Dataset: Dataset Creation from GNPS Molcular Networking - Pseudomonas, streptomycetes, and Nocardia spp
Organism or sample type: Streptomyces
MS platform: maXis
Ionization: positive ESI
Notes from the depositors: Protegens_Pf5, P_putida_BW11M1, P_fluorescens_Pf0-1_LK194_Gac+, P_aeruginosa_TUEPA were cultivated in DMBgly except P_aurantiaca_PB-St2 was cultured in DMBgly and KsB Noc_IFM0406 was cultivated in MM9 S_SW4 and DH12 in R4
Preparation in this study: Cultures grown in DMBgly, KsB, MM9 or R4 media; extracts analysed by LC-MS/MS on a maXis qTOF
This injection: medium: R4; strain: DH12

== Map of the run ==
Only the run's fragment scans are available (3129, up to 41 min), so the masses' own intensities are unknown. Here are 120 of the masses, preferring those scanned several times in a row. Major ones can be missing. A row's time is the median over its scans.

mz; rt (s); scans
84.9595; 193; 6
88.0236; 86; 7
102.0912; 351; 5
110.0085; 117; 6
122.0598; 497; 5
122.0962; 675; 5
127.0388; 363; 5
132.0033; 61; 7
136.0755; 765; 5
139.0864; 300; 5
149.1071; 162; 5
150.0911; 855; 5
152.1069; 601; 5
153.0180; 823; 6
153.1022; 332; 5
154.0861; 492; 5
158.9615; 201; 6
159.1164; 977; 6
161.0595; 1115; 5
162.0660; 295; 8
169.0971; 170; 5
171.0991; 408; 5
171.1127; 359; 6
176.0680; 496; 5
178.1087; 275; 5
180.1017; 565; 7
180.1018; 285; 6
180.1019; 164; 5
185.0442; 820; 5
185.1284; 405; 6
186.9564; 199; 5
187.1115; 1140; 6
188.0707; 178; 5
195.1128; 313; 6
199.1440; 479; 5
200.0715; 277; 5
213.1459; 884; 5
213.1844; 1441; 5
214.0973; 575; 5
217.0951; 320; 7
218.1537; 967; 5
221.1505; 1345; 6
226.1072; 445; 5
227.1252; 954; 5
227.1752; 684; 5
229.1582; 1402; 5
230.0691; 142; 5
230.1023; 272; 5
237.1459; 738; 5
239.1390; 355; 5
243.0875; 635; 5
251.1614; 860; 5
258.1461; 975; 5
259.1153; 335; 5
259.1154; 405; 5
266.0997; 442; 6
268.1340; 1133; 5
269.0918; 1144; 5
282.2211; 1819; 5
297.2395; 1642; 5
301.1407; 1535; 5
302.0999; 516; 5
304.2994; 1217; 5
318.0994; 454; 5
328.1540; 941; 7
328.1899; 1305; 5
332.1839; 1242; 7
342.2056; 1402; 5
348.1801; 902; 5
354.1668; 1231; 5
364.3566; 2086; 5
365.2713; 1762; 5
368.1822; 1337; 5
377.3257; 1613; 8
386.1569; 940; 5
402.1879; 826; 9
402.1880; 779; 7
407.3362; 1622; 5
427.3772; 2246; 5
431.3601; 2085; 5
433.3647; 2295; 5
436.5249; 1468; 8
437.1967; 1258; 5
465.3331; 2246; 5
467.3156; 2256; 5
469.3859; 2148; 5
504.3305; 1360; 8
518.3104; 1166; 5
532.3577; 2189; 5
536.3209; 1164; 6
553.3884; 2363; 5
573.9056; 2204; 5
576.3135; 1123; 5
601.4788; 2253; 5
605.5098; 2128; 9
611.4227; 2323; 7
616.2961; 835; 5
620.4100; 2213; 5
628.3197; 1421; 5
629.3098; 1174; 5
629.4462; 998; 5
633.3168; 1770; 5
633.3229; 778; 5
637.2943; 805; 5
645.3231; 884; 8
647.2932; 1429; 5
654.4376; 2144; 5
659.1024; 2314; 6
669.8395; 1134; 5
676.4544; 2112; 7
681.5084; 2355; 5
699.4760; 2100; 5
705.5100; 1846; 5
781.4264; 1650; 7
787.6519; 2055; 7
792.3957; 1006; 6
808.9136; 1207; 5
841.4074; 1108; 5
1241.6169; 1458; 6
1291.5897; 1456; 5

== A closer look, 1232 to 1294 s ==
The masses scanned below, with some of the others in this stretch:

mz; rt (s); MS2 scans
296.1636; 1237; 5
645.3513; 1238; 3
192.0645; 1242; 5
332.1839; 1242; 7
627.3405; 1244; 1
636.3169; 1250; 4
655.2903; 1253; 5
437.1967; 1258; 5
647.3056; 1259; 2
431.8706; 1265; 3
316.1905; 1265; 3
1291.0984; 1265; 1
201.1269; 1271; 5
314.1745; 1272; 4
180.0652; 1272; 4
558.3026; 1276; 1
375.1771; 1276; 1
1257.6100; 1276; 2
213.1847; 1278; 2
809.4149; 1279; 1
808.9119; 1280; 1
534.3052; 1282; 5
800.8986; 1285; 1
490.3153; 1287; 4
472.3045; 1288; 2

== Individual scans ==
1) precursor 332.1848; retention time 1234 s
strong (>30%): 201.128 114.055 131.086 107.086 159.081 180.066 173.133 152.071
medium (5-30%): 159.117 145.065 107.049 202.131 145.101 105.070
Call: Ion formula C19H26NO4+; adduct and structure open. Another ion of the same compound would help confirm this.
Annotated peaks: 201.128 = C14H17O+; 180.066 = C9H10NO3+; 173.133 = C13H17+; 159.117 = C12H15+; 159.081 = C11H11O+; 152.071 = C8H10NO2+; 145.101 = C11H13+; 145.065 = C10H9O+; 131.086 = C10H11+; 114.055 = C5H8NO2+; 107.086 = C8H11+; 107.049 = C7H7O+; 105.070 = C8H9+

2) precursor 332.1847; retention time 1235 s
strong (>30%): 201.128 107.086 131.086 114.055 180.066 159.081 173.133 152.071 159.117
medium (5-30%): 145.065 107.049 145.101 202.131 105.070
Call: Best ion formula, uncertain: C19H26NO4+. Another ion of the same compound would help confirm this.
Annotated peaks: 201.128 = C14H17O+; 180.066 = C9H10NO3+; 173.133 = C13H17+; 159.117 = C12H15+; 159.081 = C11H11O+; 152.071 = C8H10NO2+; 145.101 = C11H13+; 145.065 = C10H9O+; 131.086 = C10H11+; 114.055 = C5H8NO2+; 107.086 = C8H11+; 107.049 = C7H7O+; 105.070 = C8H9+

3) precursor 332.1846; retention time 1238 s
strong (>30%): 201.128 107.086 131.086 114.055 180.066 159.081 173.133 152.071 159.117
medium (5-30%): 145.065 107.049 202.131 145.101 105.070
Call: Formula candidates: C19H26NO4+ 0.86. If C19H26NO4+: assigned product ions: 201.128 C14H17O+, 180.066 C9H10NO3+, 173.133 C13H17+, 159.117 C12H15+, 159.081 C11H11O+, 152.071 C8H10NO2+, 145.101 C11H13+, 145.065 C10H9O+, 131.086 C10H11+, 107.086 C8H11+, 107.049 C7H7O+, 105.070 C8H9+.

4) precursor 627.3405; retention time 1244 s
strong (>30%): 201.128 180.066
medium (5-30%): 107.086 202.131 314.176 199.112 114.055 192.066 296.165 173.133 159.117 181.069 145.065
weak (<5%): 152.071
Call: Formula candidates: C30H51N4O8S+ 0.13. By mass alone: 173.133 C13H17+, 159.117 C12H15+, 114.055 C5H8NO2+, 107.086 C8H11+.

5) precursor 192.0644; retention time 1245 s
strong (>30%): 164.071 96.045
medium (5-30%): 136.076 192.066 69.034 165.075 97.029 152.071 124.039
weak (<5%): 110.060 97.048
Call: Losses from the precursor: CO to 164.071. By mass alone: 152.071 C8H10NO2+, 136.076 C8H10NO+, 124.039 C6H6NO2+, 97.029 C5H5O2+, 96.045 C5H6NO+, 69.034 C4H5O+. Commonly read as 136.076 (tyrosine immonium), though other structures fit.

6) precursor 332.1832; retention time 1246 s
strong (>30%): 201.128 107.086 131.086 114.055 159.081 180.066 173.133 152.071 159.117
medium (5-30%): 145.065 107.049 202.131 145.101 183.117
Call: By mass alone: 173.133 C13H17+, 159.117 C12H15+, 152.071 C8H10NO2+, 145.101 C11H13+, 131.086 C10H11+, 114.055 C5H8NO2+, 107.086 C8H11+, 107.049 C7H7O+.

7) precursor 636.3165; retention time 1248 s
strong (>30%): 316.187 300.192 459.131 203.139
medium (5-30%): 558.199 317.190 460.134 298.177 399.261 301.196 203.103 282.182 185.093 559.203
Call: Unassigned.

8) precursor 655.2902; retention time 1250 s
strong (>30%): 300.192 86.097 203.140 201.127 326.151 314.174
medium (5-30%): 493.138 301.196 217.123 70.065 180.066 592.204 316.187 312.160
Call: By mass alone: 86.097 C5H12N+, 70.065 C4H8N+. Commonly read as 86.097 (leucine or isoleucine immonium), 70.065 (proline immonium), though other structures fit.

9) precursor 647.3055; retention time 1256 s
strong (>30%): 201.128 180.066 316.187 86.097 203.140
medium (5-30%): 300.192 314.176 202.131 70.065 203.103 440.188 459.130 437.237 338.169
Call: By mass alone: 86.097 C5H12N+, 70.065 C4H8N+. Commonly read as 86.097 (leucine or isoleucine immonium), though other structures fit.

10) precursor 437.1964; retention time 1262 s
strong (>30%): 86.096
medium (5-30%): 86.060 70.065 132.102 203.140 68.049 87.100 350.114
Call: By mass alone: 132.102 C6H14NO2+, 86.096 C5H12N+, 86.060 C4H8NO+, 70.065 C4H8N+, 68.049 C4H6N+. Commonly read as 86.096 (leucine or isoleucine immonium), 70.065 (proline immonium), though other structures fit.

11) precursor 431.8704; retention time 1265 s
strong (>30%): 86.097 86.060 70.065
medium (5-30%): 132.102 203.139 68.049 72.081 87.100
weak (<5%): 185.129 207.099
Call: By mass alone: 132.102 C6H14NO2+, 86.097 C5H12N+, 86.060 C4H8NO+, 72.081 C4H10N+, 70.065 C4H8N+, 68.049 C4H6N+. Commonly read as 86.097 (leucine or isoleucine immonium), 70.065 (proline immonium), though other structures fit.

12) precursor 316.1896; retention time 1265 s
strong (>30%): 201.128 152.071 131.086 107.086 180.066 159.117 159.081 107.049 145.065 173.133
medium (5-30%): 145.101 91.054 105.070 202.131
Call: C19H26NO3+; most likely C19H25NO3 as [M+H]+. No structure assigned.
Ranked candidates for C19H25NO3 [M+H]+: Aculene A, CCC1=CC(=O)C2(C)C1=CC=C(C)CC2OC(=O)C1CCCN1: 15%; other: 85%
Annotated peaks: 201.128 = C14H17O+; 180.066 = C9H10NO3+; 173.133 = C13H17+; 159.117 = C12H15+; 159.081 = C11H11O+; 152.071 = C8H10NO2+; 145.101 = C11H13+; 145.065 = C10H9O+; 131.086 = C10H11+; 107.086 = C8H11+; 107.049 = C7H7O+; 105.070 = C8H9+; 91.054 = C7H7+

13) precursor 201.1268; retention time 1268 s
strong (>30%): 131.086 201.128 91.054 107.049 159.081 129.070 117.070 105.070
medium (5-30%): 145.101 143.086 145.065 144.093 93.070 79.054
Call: Ion formula C14H17O+; adduct and structure open.
Annotated peaks: 201.128 = precursor; 159.081 = C11H11O+; 145.101 = C11H13+; 145.065 = C10H9O+; 144.093 = C11H12+•; 143.086 = C11H11+; 131.086 = C10H11+; 129.070 = C10H9+; 117.070 = C9H9+; 107.049 = C7H7O+; 105.070 = C8H9+; 93.070 = C7H9+; 91.054 = C7H7+; 79.054 = C6H7+

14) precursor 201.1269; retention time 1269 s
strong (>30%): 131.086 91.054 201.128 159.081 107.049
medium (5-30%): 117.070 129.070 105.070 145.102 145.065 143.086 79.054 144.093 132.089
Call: Ion formula C14H17O+; adduct and structure open.
Annotated peaks: 201.128 = precursor; 159.081 = C11H11O+; 145.102 = C11H13+; 145.065 = C10H9O+; 144.093 = C11H12+•; 143.086 = C11H11+; 131.086 = C10H11+; 129.070 = C10H9+; 117.070 = C9H9+; 107.049 = C7H7O+; 105.070 = C8H9+; 91.054 = C7H7+; 79.054 = C6H7+

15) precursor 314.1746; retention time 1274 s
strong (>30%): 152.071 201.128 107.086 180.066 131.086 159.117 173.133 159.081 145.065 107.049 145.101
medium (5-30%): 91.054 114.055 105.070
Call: Ion formula C19H24NO3+; adduct and structure open.
Annotated peaks: 201.128 = C14H17O+; 180.066 = C9H10NO3+; 173.133 = C13H17+; 159.117 = C12H15+; 159.081 = C11H11O+; 152.071 = C8H10NO2+; 145.101 = C11H13+; 145.065 = C10H9O+; 131.086 = C10H11+; 114.055 = C5H8NO2+; 107.086 = C8H11+; 107.049 = C7H7O+; 105.070 = C8H9+; 91.054 = C7H7+

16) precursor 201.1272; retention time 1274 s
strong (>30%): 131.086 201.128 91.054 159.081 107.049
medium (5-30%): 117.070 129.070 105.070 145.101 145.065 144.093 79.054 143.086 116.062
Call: Ion formula C14H17O+; adduct and structure open.
Annotated peaks: 201.128 = precursor; 159.081 = C11H11O+; 145.101 = C11H13+; 145.065 = C10H9O+; 144.093 = C11H12+•; 143.086 = C11H11+; 131.086 = C10H11+; 129.070 = C10H9+; 117.070 = C9H9+; 116.062 = C9H8+•; 107.049 = C7H7O+; 105.070 = C8H9+; 91.054 = C7H7+; 79.054 = C6H7+

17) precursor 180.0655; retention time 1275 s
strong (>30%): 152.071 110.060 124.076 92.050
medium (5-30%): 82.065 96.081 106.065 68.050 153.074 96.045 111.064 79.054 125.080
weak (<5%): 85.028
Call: Ion formula C9H10NO3+; adduct and structure open.
Annotated peaks: 152.071 = C8H10NO2+; 124.076 = C7H10NO+; 110.060 = C6H8NO+; 106.065 = C7H8N+; 96.081 = C6H10N+; 96.045 = C5H6NO+; 92.050 = C6H6N+; 85.028 = C4H5O2+; 82.065 = C5H8N+; 79.054 = C6H7+; 68.050 = C4H6N+

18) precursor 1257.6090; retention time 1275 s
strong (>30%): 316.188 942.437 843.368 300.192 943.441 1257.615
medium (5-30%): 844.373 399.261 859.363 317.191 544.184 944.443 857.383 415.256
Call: C61H85N12O17+; most likely C61H84N12O17 as [M+H]+. No structure assigned. Class: Peptidomimetics.

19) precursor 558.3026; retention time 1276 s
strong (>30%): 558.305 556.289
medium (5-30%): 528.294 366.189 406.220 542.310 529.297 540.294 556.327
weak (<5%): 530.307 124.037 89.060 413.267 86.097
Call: Best ion formula, uncertain: C29H45NNaO8+.

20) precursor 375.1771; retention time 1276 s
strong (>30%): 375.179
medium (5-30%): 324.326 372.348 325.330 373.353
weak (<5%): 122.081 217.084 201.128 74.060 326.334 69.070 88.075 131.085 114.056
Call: By mass alone: 122.081 C4H12NO3+, 114.056 C5H8NO2+, 74.060 C3H8NO+, 69.070 C5H9+.

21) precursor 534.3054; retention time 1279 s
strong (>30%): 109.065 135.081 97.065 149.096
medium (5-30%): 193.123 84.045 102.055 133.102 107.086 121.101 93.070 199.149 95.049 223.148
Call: Best ion formula, uncertain: C29H44NO8+.
Annotated peaks: 223.148 = C17H19+; 199.149 = C15H19+; 193.123 = C12H17O2+; 149.096 = C10H13O+; 135.081 = C9H11O+; 133.102 = C10H13+; 121.101 = C9H13+; 109.065 = C7H9O+; 107.086 = C8H11+; 102.055 = C4H8NO2+; 97.065 = C6H9O+; 95.049 = C6H7O+; 93.070 = C7H9+; 84.045 = C4H6NO+

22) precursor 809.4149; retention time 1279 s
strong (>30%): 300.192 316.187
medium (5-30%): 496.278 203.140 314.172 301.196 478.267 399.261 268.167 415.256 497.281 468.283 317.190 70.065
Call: By mass alone: 70.065 C4H8N+.

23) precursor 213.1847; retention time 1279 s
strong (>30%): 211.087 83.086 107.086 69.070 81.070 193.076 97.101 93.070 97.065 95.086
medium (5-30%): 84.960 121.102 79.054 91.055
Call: C13H25O2+; most likely C13H24O2 as [M+H]+. No structure assigned.
Annotated peaks: 107.086 = C8H11+; 97.101 = C7H13+; 97.065 = C6H9O+; 95.086 = C7H11+; 93.070 = C7H9+; 91.055 = C7H7+; 83.086 = C6H11+; 81.070 = C6H9+; 79.054 = C6H7+; 69.070 = C5H9+

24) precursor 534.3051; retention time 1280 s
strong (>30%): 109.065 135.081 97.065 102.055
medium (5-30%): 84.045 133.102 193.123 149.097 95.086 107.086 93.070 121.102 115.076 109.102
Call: Best ion formula, uncertain: C29H44NO8+.
Annotated peaks: 193.123 = C12H17O2+; 149.097 = C10H13O+; 135.081 = C9H11O+; 133.102 = C10H13+; 121.102 = C9H13+; 115.076 = C6H11O2+; 109.102 = C8H13+; 109.065 = C7H9O+; 107.086 = C8H11+; 102.055 = C4H8NO2+; 97.065 = C6H9O+; 95.086 = C7H11+; 93.070 = C7H9+; 84.045 = C4H6NO+

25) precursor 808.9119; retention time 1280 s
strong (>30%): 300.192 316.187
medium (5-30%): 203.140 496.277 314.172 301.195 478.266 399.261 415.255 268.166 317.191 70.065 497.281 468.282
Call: By mass alone: 70.065 C4H8N+.

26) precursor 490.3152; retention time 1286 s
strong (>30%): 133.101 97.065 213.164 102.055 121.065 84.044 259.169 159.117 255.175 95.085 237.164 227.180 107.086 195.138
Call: Best ion formula, uncertain: C28H44NO6+.
Annotated peaks: 259.169 = C17H23O2+; 255.175 = C18H23O+; 237.164 = C18H21+; 227.180 = C17H23+; 213.164 = C16H21+; 195.138 = C12H19O2+; 159.117 = C12H15+; 133.101 = C10H13+; 121.065 = C8H9O+; 107.086 = C8H11+; 102.055 = C4H8NO2+; 97.065 = C6H9O+; 95.085 = C7H11+; 84.044 = C4H6NO+

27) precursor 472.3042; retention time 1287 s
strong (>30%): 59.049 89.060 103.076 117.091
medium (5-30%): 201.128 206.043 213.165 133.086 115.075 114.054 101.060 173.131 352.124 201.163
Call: Best ion formula, uncertain: C28H42NO5+. A better scan would help confirm this.
Annotated peaks: 213.165 = C16H21+; 201.128 = C14H17O+; 117.091 = C6H13O2+; 115.075 = C6H11O2+; 103.076 = C5H11O2+; 101.060 = C5H9O2+; 59.049 = C3H7O+

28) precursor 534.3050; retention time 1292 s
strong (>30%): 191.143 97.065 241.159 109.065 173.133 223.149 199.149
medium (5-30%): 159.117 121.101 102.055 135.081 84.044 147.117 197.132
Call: Formula candidates: C29H44NO8+ 0.85. If C29H44NO8+: peaks explained: 241.159 C17H21O+, 223.149 C17H19+, 199.149 C15H19+, 197.132 C15H17+, 191.143 C13H19O+, 173.133 C13H17+, 159.117 C12H15+, 147.117 C11H15+, 135.081 C9H11O+, 121.101 C9H13+, 109.065 C7H9O+, 97.065 C6H9O+.

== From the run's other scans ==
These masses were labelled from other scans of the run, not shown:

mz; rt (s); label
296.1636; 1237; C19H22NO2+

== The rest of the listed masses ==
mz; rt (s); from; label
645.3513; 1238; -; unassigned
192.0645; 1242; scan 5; unassigned
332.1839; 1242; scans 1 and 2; probably C19H26NO4+
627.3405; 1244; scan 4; unassigned
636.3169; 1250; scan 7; unassigned
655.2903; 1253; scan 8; unassigned
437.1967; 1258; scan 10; unassigned
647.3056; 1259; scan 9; unassigned
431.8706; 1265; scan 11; unassigned
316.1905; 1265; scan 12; probably C19H25NO3 [M+H]+
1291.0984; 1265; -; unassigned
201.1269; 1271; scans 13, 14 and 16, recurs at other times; C14H17O+ (perhaps background, or a peak's tail)
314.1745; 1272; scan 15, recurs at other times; C19H24NO3+ (perhaps background, or a peak's tail)
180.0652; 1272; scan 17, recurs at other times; C9H10NO3+ (perhaps background, or a peak's tail)
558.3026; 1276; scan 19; tentatively C29H45NNaO8+
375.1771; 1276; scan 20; unassigned
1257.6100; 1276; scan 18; probably C61H84N12O17 [M+H]+
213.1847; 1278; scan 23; probably C13H24O2 [M+H]+
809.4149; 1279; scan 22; unassigned
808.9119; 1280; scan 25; unassigned
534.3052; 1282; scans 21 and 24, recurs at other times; tentatively C29H44NO8+ (perhaps background, or a peak's tail)
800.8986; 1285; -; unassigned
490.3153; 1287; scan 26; tentatively C28H44NO6+
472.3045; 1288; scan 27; tentatively C28H42NO5+